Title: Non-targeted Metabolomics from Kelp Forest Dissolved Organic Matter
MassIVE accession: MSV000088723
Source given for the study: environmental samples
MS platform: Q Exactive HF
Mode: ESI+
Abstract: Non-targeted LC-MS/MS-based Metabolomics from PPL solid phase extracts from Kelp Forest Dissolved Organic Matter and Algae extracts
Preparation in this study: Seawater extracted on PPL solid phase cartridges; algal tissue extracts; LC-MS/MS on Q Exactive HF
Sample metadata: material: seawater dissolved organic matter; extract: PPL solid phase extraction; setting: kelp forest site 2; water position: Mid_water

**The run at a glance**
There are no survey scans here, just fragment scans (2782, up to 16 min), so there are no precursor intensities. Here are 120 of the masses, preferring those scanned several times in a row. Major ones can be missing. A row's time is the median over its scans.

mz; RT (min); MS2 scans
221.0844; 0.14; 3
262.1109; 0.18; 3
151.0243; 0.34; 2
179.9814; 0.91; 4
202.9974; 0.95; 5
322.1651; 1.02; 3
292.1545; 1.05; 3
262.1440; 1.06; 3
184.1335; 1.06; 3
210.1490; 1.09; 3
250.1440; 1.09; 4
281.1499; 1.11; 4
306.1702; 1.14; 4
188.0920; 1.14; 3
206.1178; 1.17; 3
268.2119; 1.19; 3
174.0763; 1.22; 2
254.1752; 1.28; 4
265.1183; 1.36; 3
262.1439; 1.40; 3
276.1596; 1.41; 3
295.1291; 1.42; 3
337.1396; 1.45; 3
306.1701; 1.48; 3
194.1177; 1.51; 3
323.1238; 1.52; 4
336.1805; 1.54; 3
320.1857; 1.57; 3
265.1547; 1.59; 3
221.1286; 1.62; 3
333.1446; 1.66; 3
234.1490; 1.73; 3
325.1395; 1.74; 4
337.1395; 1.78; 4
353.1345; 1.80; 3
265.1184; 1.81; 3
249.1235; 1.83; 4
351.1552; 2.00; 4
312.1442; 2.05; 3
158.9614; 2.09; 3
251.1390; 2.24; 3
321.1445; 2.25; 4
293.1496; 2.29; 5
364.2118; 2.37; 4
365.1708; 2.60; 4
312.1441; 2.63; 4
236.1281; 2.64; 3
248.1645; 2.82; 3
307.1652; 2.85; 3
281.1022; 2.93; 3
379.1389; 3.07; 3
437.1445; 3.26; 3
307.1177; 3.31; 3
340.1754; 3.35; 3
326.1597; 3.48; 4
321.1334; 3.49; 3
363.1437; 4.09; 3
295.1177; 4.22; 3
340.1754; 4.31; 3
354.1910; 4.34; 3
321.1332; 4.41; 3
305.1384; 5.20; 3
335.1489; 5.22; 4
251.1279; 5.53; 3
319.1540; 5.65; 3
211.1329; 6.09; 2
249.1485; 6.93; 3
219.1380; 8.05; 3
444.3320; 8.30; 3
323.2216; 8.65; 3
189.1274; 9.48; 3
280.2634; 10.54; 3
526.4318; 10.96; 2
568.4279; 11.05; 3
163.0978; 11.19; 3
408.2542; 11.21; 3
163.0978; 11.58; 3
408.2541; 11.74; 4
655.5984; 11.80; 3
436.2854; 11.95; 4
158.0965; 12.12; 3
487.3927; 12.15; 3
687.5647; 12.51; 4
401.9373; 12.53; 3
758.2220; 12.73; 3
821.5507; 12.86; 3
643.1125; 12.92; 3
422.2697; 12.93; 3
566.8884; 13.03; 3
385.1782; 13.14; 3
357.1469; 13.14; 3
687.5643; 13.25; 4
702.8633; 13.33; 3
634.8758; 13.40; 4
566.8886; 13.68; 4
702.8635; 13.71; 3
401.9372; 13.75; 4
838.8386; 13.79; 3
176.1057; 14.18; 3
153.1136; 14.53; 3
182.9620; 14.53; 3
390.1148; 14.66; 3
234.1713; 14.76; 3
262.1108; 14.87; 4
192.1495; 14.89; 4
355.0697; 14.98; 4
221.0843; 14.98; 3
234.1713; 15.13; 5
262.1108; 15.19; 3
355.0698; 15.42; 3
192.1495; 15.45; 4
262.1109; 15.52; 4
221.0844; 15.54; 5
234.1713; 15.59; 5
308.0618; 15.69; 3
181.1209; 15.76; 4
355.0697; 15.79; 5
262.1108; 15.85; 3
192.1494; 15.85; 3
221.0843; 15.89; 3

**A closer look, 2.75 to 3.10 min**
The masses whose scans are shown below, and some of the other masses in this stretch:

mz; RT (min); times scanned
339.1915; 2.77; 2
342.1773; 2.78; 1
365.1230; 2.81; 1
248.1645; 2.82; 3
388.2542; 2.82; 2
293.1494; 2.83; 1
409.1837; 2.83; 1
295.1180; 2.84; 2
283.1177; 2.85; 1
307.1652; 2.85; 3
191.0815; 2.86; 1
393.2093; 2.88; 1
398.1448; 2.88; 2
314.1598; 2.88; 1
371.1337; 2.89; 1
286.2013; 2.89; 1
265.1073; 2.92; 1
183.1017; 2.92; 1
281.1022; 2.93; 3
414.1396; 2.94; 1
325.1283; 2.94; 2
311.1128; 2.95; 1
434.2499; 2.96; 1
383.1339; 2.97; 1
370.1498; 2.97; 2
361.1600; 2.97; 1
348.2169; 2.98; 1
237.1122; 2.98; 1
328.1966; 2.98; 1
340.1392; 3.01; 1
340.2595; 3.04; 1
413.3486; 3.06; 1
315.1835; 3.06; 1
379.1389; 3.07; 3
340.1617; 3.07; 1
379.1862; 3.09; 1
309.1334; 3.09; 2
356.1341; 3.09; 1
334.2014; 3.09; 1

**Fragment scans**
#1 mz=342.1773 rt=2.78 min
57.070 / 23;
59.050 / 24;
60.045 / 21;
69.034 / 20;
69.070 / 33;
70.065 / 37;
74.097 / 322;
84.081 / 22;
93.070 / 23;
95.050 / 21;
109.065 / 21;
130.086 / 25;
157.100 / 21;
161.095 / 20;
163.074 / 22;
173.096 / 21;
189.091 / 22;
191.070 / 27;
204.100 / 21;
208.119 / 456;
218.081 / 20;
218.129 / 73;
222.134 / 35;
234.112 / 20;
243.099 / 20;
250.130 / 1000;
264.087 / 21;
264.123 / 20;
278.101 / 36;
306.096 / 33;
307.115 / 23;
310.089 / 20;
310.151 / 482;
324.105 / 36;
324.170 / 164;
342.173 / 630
Neutral losses: CH4O to 310.151. Small ions: 74.097 C4H12N+.

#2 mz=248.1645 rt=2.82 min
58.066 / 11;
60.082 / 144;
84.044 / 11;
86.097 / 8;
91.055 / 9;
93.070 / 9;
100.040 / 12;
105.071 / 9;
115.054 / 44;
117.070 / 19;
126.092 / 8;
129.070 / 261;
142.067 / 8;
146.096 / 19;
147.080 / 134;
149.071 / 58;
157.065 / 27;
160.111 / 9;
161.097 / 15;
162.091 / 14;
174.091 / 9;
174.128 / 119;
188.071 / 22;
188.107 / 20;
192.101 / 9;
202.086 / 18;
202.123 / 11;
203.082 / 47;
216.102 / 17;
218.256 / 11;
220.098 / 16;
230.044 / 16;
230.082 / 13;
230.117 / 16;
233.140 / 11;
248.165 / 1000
Ion formula C15H22NO2+; adduct and structure open. Confidence 0.99.
Peak formulas, by exact mass:
  248.165: C15H22NO2+ (precursor)
  202.123: C13H16NO+ loss of C2H6O
  188.107: C12H14NO+ loss of C3H8O
  174.128: C12H16N+ loss of C3H6O2
  162.091: C10H12NO+ loss of C5H10O
  161.097: C11H13O+ loss of C4H9NO
  147.080: C10H11O+
  146.096: C10H12N+
  129.070: C10H9+
  117.070: C9H9+
  115.054: C9H7+
  100.040: C4H6NO2+
  84.044: C4H6NO+
  60.082: C3H10N+
  58.066: C3H8N+

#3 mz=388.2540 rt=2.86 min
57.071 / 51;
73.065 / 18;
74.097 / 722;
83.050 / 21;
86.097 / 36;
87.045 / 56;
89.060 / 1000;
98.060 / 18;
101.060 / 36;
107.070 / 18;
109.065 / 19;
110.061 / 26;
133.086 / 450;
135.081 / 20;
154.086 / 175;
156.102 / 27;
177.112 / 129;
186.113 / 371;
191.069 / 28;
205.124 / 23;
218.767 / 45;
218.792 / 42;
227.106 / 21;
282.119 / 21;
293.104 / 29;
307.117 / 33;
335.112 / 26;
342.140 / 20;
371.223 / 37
Ion formula C16H38NO9+; adduct and structure open. Confidence 0.91. Class: Organooxygen compounds.
Peak formulas, by exact mass:
  186.113: C9H16NO3+
  177.112: C8H17O4+
  154.086: C8H12NO2+
  133.086: C6H13O3+
  89.060: C4H9O2+
  87.045: C4H7O2+
  57.071: C4H9+

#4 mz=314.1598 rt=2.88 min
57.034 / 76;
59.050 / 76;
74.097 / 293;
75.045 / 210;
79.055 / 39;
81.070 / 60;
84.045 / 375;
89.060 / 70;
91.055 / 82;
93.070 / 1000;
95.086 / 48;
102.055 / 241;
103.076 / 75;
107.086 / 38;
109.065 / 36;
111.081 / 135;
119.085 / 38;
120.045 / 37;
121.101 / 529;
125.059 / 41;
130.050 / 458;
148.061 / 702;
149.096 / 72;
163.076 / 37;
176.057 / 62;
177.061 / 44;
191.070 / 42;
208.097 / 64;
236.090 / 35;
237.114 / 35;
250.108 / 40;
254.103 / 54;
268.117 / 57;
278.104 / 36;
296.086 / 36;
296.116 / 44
[M+H]+ of C15H23NO6; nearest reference CC(=CCNC(CCC(=O)O)C(=O)O)CCC=C(C)C(=O)O, or a close isomer.
Peak formulas, by exact mass:
  149.096: C10H13O+
  148.061: C5H10NO4+
  130.050: C5H8NO3+
  125.059: C7H9O2+
  121.101: C9H13+
  111.081: C7H11O+
  107.086: C8H11+
  102.055: C4H8NO2+
  95.086: C7H11+
  93.070: C7H9+
  91.055: C7H7+
  84.045: C4H6NO+
  81.070: C6H9+
  79.055: C6H7+
  75.045: C3H7O2+

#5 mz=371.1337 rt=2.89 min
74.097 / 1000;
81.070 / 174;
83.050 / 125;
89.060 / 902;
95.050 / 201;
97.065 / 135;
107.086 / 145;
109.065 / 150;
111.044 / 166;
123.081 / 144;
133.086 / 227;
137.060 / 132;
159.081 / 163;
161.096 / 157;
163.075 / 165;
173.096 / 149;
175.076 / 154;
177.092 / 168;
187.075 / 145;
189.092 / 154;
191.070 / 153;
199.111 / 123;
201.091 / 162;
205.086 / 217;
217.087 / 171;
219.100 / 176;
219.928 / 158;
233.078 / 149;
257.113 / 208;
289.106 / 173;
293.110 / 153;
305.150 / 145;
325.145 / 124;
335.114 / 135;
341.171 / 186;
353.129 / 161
Best ion formula, uncertain: C17H23O9+. Confidence 0.89.
Peak formulas, by exact mass:
  335.114: C17H19O7+ loss of 2 H2O
  217.087: C13H13O3+
  205.086: C12H13O3+
  201.091: C13H13O2+
  191.070: C11H11O3+
  189.092: C12H13O2+
  177.092: C11H13O2+
  175.076: C11H11O2+
  173.096: C12H13O+
  161.096: C11H13O+
  159.081: C11H11O+
  137.060: C8H9O2+
  133.086: C6H13O3+
  123.081: C8H11O+
  111.044: C6H7O2+
  109.065: C7H9O+
  107.086: C8H11+
  97.065: C6H9O+
  95.050: C6H7O+
  89.060: C4H9O2+
  83.050: C5H7O+
  81.070: C6H9+

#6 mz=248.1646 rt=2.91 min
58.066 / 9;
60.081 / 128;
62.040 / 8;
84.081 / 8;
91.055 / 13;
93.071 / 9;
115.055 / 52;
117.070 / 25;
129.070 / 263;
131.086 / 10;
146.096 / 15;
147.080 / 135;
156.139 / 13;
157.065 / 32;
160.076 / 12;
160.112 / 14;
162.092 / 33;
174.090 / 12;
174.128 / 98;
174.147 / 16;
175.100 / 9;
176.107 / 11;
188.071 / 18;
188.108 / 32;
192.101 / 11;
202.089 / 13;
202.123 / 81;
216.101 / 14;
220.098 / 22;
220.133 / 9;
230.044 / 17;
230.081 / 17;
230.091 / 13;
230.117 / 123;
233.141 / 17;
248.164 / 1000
Ion formula C15H22NO2+; adduct and structure open. Confidence 0.98.
Peak formulas, by exact mass:
  248.164: C15H22NO2+ (precursor)
  202.123: C13H16NO+ loss of C2H6O
  188.108: C12H14NO+ loss of C3H8O
  176.107: C11H14NO+ loss of C4H8O
  174.128: C12H16N+ loss of C3H6O2
  162.092: C10H12NO+ loss of C5H10O
  160.112: C11H14N+ loss of C4H8O2
  160.076: C10H10NO+ loss of C5H12O
  156.139: C9H18NO+ loss of C6H4O
  147.080: C10H11O+
  146.096: C10H12N+
  129.070: C10H9+
  117.070: C9H9+
  115.055: C9H7+
  91.055: C7H7+
  60.081: C3H10N+

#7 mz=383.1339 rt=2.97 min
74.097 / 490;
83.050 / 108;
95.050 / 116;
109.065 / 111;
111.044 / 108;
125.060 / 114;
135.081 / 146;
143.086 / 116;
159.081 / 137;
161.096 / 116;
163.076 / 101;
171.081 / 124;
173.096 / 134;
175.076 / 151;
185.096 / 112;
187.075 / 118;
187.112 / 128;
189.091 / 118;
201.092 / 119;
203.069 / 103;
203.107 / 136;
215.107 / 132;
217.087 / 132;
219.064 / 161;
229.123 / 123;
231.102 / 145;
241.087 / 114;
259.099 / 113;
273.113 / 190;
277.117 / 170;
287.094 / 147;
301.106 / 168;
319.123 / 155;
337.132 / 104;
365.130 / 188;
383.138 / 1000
Small ions: 173.096 C12H13O+, 171.081 C12H11O+, 143.086 C11H11+, 135.081 C9H11O+, 125.060 C7H9O2+, 111.044 C6H7O2+, 109.065 C7H9O+, 95.050 C6H7O+, 83.050 C5H7O+, 74.097 C4H12N+.

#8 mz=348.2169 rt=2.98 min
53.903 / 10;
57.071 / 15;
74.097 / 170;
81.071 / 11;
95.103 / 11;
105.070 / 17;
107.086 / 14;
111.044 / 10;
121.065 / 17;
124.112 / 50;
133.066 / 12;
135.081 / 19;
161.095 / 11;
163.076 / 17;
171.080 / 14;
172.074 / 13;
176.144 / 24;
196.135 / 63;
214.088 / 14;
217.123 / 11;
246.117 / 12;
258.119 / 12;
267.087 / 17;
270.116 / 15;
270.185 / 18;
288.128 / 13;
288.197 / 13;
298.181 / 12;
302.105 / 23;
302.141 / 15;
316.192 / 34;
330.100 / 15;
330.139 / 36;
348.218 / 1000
Ion formula C20H30NO4+; adduct and structure open. Confidence 0.93.
Peak formulas, by exact mass:
  348.218: C20H30NO4+ (precursor)
  316.192: C19H26NO3+ loss of CH4O
  298.181: C19H24NO2+
  288.197: C18H26NO2+ loss of C2H4O2
  217.123: C14H17O2+
  196.135: C11H18NO2+
  176.144: C12H18N+
  171.080: C12H11O+
  163.076: C10H11O2+
  135.081: C9H11O+
  133.066: C9H9O+
  124.112: C8H14N+
  121.065: C8H9O+
  111.044: C6H7O2+
  107.086: C8H11+
  105.070: C8H9+
  81.071: C6H9+
  74.097: C4H12N+
  57.071: C4H9+

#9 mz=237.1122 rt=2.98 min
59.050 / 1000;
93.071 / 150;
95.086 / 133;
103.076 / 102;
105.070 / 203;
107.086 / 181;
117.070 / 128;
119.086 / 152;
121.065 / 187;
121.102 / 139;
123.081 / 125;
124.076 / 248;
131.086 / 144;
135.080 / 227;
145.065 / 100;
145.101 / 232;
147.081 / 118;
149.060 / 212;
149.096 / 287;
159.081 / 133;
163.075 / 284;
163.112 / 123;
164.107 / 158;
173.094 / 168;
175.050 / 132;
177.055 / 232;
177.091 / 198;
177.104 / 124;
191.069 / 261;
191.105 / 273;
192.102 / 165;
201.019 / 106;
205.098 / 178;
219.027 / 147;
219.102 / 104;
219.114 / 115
Likely formula C13H16O4 ([M+H]+, ion C13H17O4+). Confidence 0.83.
Peak formulas, by exact mass:
  219.102: C13H15O3+ loss of H2O
  177.091: C11H13O2+ loss of C2H4O2
  177.055: C10H9O3+ loss of C3H8O
  163.112: C11H15O+ loss of C2H2O3
  163.075: C10H11O2+ loss of C3H6O2
  159.081: C11H11O+ loss of C2H6O3
  149.096: C10H13O+ loss of C3H4O3
  149.060: C9H9O2+ loss of C4H8O2
  147.081: C10H11O+ loss of C3H6O3
  145.101: C11H13+ loss of C2H4O4
  145.065: C10H9O+ loss of C3H8O3
  135.080: C9H11O+
  131.086: C10H11+
  123.081: C8H11O+
  121.102: C9H13+
  121.065: C8H9O+
  119.086: C9H11+
  117.070: C9H9+
  107.086: C8H11+
  105.070: C8H9+
  103.076: C5H11O2+
  95.086: C7H11+
  93.071: C7H9+
  59.050: C3H7O+

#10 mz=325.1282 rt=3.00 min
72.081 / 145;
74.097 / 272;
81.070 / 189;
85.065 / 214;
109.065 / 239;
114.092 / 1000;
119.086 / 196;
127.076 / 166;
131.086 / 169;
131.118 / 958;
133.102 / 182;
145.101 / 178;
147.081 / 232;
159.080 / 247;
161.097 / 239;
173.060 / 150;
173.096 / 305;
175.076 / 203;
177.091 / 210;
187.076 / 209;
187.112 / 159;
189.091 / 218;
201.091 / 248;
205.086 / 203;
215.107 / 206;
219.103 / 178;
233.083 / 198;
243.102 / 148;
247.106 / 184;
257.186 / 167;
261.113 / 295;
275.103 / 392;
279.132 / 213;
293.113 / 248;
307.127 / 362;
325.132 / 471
Likely formula C16H20O7 ([M+H]+, ion C16H21O7+). Confidence 0.82.
Peak formulas, by exact mass:
  325.132: C16H21O7+ (precursor)
  261.113: C15H17O4+ loss of CH2O2 + H2O
  243.102: C15H15O3+
  219.103: C13H15O3+
  215.107: C14H15O2+
  205.086: C12H13O3+
  201.091: C13H13O2+
  189.091: C12H13O2+
  187.112: C13H15O+
  187.076: C12H11O2+
  177.091: C11H13O2+
  175.076: C11H11O2+
  173.096: C12H13O+
  173.060: C11H9O2+
  161.097: C11H13O+
  159.080: C11H11O+
  147.081: C10H11O+
  145.101: C11H13+
  133.102: C10H13+
  131.086: C10H11+
  127.076: C7H11O2+
  119.086: C9H11+
  109.065: C7H9O+
  85.065: C5H9O+
  81.070: C6H9+

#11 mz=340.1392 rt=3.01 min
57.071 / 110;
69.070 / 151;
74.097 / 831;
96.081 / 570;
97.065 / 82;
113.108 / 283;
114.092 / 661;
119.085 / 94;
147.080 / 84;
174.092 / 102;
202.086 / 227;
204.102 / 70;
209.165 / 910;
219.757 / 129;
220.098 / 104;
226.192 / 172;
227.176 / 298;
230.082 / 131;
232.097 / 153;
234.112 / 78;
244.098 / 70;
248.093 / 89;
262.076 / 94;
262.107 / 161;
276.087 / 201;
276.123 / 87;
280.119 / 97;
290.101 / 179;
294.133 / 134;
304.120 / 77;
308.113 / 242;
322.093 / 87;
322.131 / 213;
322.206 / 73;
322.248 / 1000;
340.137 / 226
Best ion formula, uncertain: C16H22NO7+.

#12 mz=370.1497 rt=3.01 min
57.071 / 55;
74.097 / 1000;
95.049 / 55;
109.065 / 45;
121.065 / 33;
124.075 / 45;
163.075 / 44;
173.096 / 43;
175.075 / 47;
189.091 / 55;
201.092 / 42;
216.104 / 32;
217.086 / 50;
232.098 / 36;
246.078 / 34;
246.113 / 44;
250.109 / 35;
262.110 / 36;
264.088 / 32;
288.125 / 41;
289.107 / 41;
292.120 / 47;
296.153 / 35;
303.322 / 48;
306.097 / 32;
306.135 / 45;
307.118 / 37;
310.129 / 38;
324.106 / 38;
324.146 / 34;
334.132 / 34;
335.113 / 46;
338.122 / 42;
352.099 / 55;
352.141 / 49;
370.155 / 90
Best ion formula, uncertain: C17H24NO8+. Confidence 0.88.
Peak formulas, by exact mass:
  370.155: C17H24NO8+ (precursor)
  352.141: C17H22NO7+ loss of H2O
  335.113: C17H19O7+ loss of H2O + NH3
  306.135: C16H20NO5+ loss of CH2O2 + H2O
  292.120: C15H18NO5+ loss of C2H6O3
  289.107: C16H17O5+
  246.113: C14H16NO3+
  217.086: C13H13O3+
  201.092: C13H13O2+
  189.091: C12H13O2+
  175.075: C11H11O2+
  173.096: C12H13O+
  163.075: C10H11O2+
  124.075: C7H10NO+
  109.065: C7H9O+
  95.049: C6H7O+
  74.097: C4H12N+
  57.071: C4H9+

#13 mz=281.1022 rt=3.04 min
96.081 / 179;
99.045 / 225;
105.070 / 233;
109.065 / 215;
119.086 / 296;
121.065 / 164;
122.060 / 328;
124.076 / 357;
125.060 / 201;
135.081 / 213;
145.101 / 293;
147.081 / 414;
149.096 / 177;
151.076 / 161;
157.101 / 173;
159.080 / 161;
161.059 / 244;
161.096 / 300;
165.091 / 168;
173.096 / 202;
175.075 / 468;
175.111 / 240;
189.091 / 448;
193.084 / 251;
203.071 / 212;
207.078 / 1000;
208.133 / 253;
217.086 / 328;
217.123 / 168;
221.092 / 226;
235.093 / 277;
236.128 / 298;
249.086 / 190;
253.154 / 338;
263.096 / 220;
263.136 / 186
Likely formula C14H16O6 ([M+H]+, ion C14H17O6+). Confidence 0.78.
Peak formulas, by exact mass:
  217.086: C13H13O3+ loss of CH2O2 + H2O
  203.071: C12H11O3+ loss of C2H6O3
  189.091: C12H13O2+ loss of C2H4O4
  175.075: C11H11O2+
  173.096: C12H13O+
  165.091: C10H13O2+
  161.096: C11H13O+
  159.080: C11H11O+
  157.101: C12H13+
  151.076: C9H11O2+
  149.096: C10H13O+
  147.081: C10H11O+
  145.101: C11H13+
  135.081: C9H11O+
  125.060: C7H9O2+
  121.065: C8H9O+
  119.086: C9H11+
  109.065: C7H9O+
  105.070: C8H9+
  99.045: C5H7O2+

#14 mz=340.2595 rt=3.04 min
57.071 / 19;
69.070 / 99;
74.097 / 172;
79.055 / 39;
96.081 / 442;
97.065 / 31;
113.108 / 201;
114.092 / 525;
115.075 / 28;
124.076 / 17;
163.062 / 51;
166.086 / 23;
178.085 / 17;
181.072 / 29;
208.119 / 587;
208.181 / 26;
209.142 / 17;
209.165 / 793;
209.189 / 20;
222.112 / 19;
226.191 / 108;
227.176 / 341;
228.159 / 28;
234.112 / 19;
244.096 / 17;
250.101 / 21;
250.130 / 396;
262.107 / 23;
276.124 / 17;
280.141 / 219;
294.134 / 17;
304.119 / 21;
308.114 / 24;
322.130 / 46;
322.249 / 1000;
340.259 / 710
Likely formula C18H33N3O3 ([M+H]+, ion C18H34N3O3+). Confidence 0.79.
Chance of each structure:
  O=C1CCCCCNC(=O)CCCCCNC(=O)CCCCCN1 as [M+H]+, p=19%
  6-[6-(6-aminohexanoylamino)hexanoylamino]hexanoic acid, NCCCCCC(=O)NCCCCCC(=O)NCCCCCC(=O)O as [M+H-H2O]+, p=12%
  not listed, p=69%
Peak formulas, by exact mass:
  340.259: C18H34N3O3+ (precursor)
  227.176: C12H23N2O2+
  226.191: C12H24N3O+
  209.165: C12H21N2O+
  114.092: C6H12NO+
  113.108: C6H13N2+
  96.081: C6H10N+
  74.097: C4H12N+
  69.070: C5H9+

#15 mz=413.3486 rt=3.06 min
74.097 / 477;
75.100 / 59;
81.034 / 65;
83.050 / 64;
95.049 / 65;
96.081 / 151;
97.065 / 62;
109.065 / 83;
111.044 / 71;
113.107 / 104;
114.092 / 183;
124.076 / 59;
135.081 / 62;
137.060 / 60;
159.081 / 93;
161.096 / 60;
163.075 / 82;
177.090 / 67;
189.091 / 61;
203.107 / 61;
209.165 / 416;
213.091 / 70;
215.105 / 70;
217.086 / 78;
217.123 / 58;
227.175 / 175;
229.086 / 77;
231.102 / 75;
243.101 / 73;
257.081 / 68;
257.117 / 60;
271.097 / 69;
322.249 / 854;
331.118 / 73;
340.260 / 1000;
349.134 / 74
Small ions: 161.096 C11H13O+, 135.081 C9H11O+, 124.076 C7H10NO+, 114.092 C6H12NO+, 113.107 C6H13N2+, 111.044 C6H7O2+, 109.065 C7H9O+, 97.065 C6H9O+, 96.081 C6H10N+, 95.049 C6H7O+, 83.050 C5H7O+, 81.034 C5H5O+, 74.097 C4H12N+.

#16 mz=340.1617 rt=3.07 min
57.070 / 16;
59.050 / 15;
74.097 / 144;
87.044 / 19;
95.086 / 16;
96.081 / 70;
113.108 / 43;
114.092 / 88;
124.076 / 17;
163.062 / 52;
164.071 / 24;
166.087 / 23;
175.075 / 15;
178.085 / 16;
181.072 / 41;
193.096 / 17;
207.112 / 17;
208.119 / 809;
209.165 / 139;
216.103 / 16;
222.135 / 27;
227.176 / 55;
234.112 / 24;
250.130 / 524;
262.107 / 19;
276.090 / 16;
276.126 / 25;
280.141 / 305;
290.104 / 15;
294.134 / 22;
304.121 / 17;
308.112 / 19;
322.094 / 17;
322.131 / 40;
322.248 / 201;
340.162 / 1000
Formula candidates: C14H22N5O5+, score 0.44. Neutral losses: C2H4O2 to 280.141, C5H8O4 to 208.119. Small ions: 114.092 C6H12NO+, 113.108 C6H13N2+, 96.081 C6H10N+, 74.097 C4H12N+.

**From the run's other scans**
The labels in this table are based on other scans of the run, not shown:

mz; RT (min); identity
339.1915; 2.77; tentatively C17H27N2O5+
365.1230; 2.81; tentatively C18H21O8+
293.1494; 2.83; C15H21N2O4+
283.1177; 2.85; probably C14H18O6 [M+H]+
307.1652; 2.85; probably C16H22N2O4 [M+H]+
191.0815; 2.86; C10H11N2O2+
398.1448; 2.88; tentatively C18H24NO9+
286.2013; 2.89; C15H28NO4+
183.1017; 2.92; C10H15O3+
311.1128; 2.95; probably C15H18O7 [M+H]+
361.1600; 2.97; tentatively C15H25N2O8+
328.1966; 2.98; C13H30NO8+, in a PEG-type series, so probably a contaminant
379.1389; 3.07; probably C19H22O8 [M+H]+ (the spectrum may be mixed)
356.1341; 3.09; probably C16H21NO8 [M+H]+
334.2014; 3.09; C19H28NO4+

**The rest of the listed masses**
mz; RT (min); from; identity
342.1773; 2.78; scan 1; not assigned
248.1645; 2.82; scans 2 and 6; C15H22NO2+
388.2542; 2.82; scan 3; C16H38NO9+
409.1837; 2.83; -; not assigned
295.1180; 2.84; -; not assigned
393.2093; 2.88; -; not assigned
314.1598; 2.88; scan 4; tentatively CC(=CCNC(CCC(=O)O)C(=O)O)CCC=C(C)C(=O)O or an isomer, C15H23NO6 [M+H]+
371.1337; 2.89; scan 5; tentatively C17H23O9+
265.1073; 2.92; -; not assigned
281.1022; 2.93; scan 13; probably C14H16O6 [M+H]+
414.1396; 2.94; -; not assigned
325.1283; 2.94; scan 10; probably C16H20O7 [M+H]+
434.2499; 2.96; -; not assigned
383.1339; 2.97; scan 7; not assigned
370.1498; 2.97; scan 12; tentatively C17H24NO8+
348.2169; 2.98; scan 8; C20H30NO4+
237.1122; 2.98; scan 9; probably C13H16O4 [M+H]+
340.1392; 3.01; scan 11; tentatively C16H22NO7+
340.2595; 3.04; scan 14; probably C18H33N3O3 [M+H]+
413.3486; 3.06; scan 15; not assigned
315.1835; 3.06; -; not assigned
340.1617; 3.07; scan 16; not assigned
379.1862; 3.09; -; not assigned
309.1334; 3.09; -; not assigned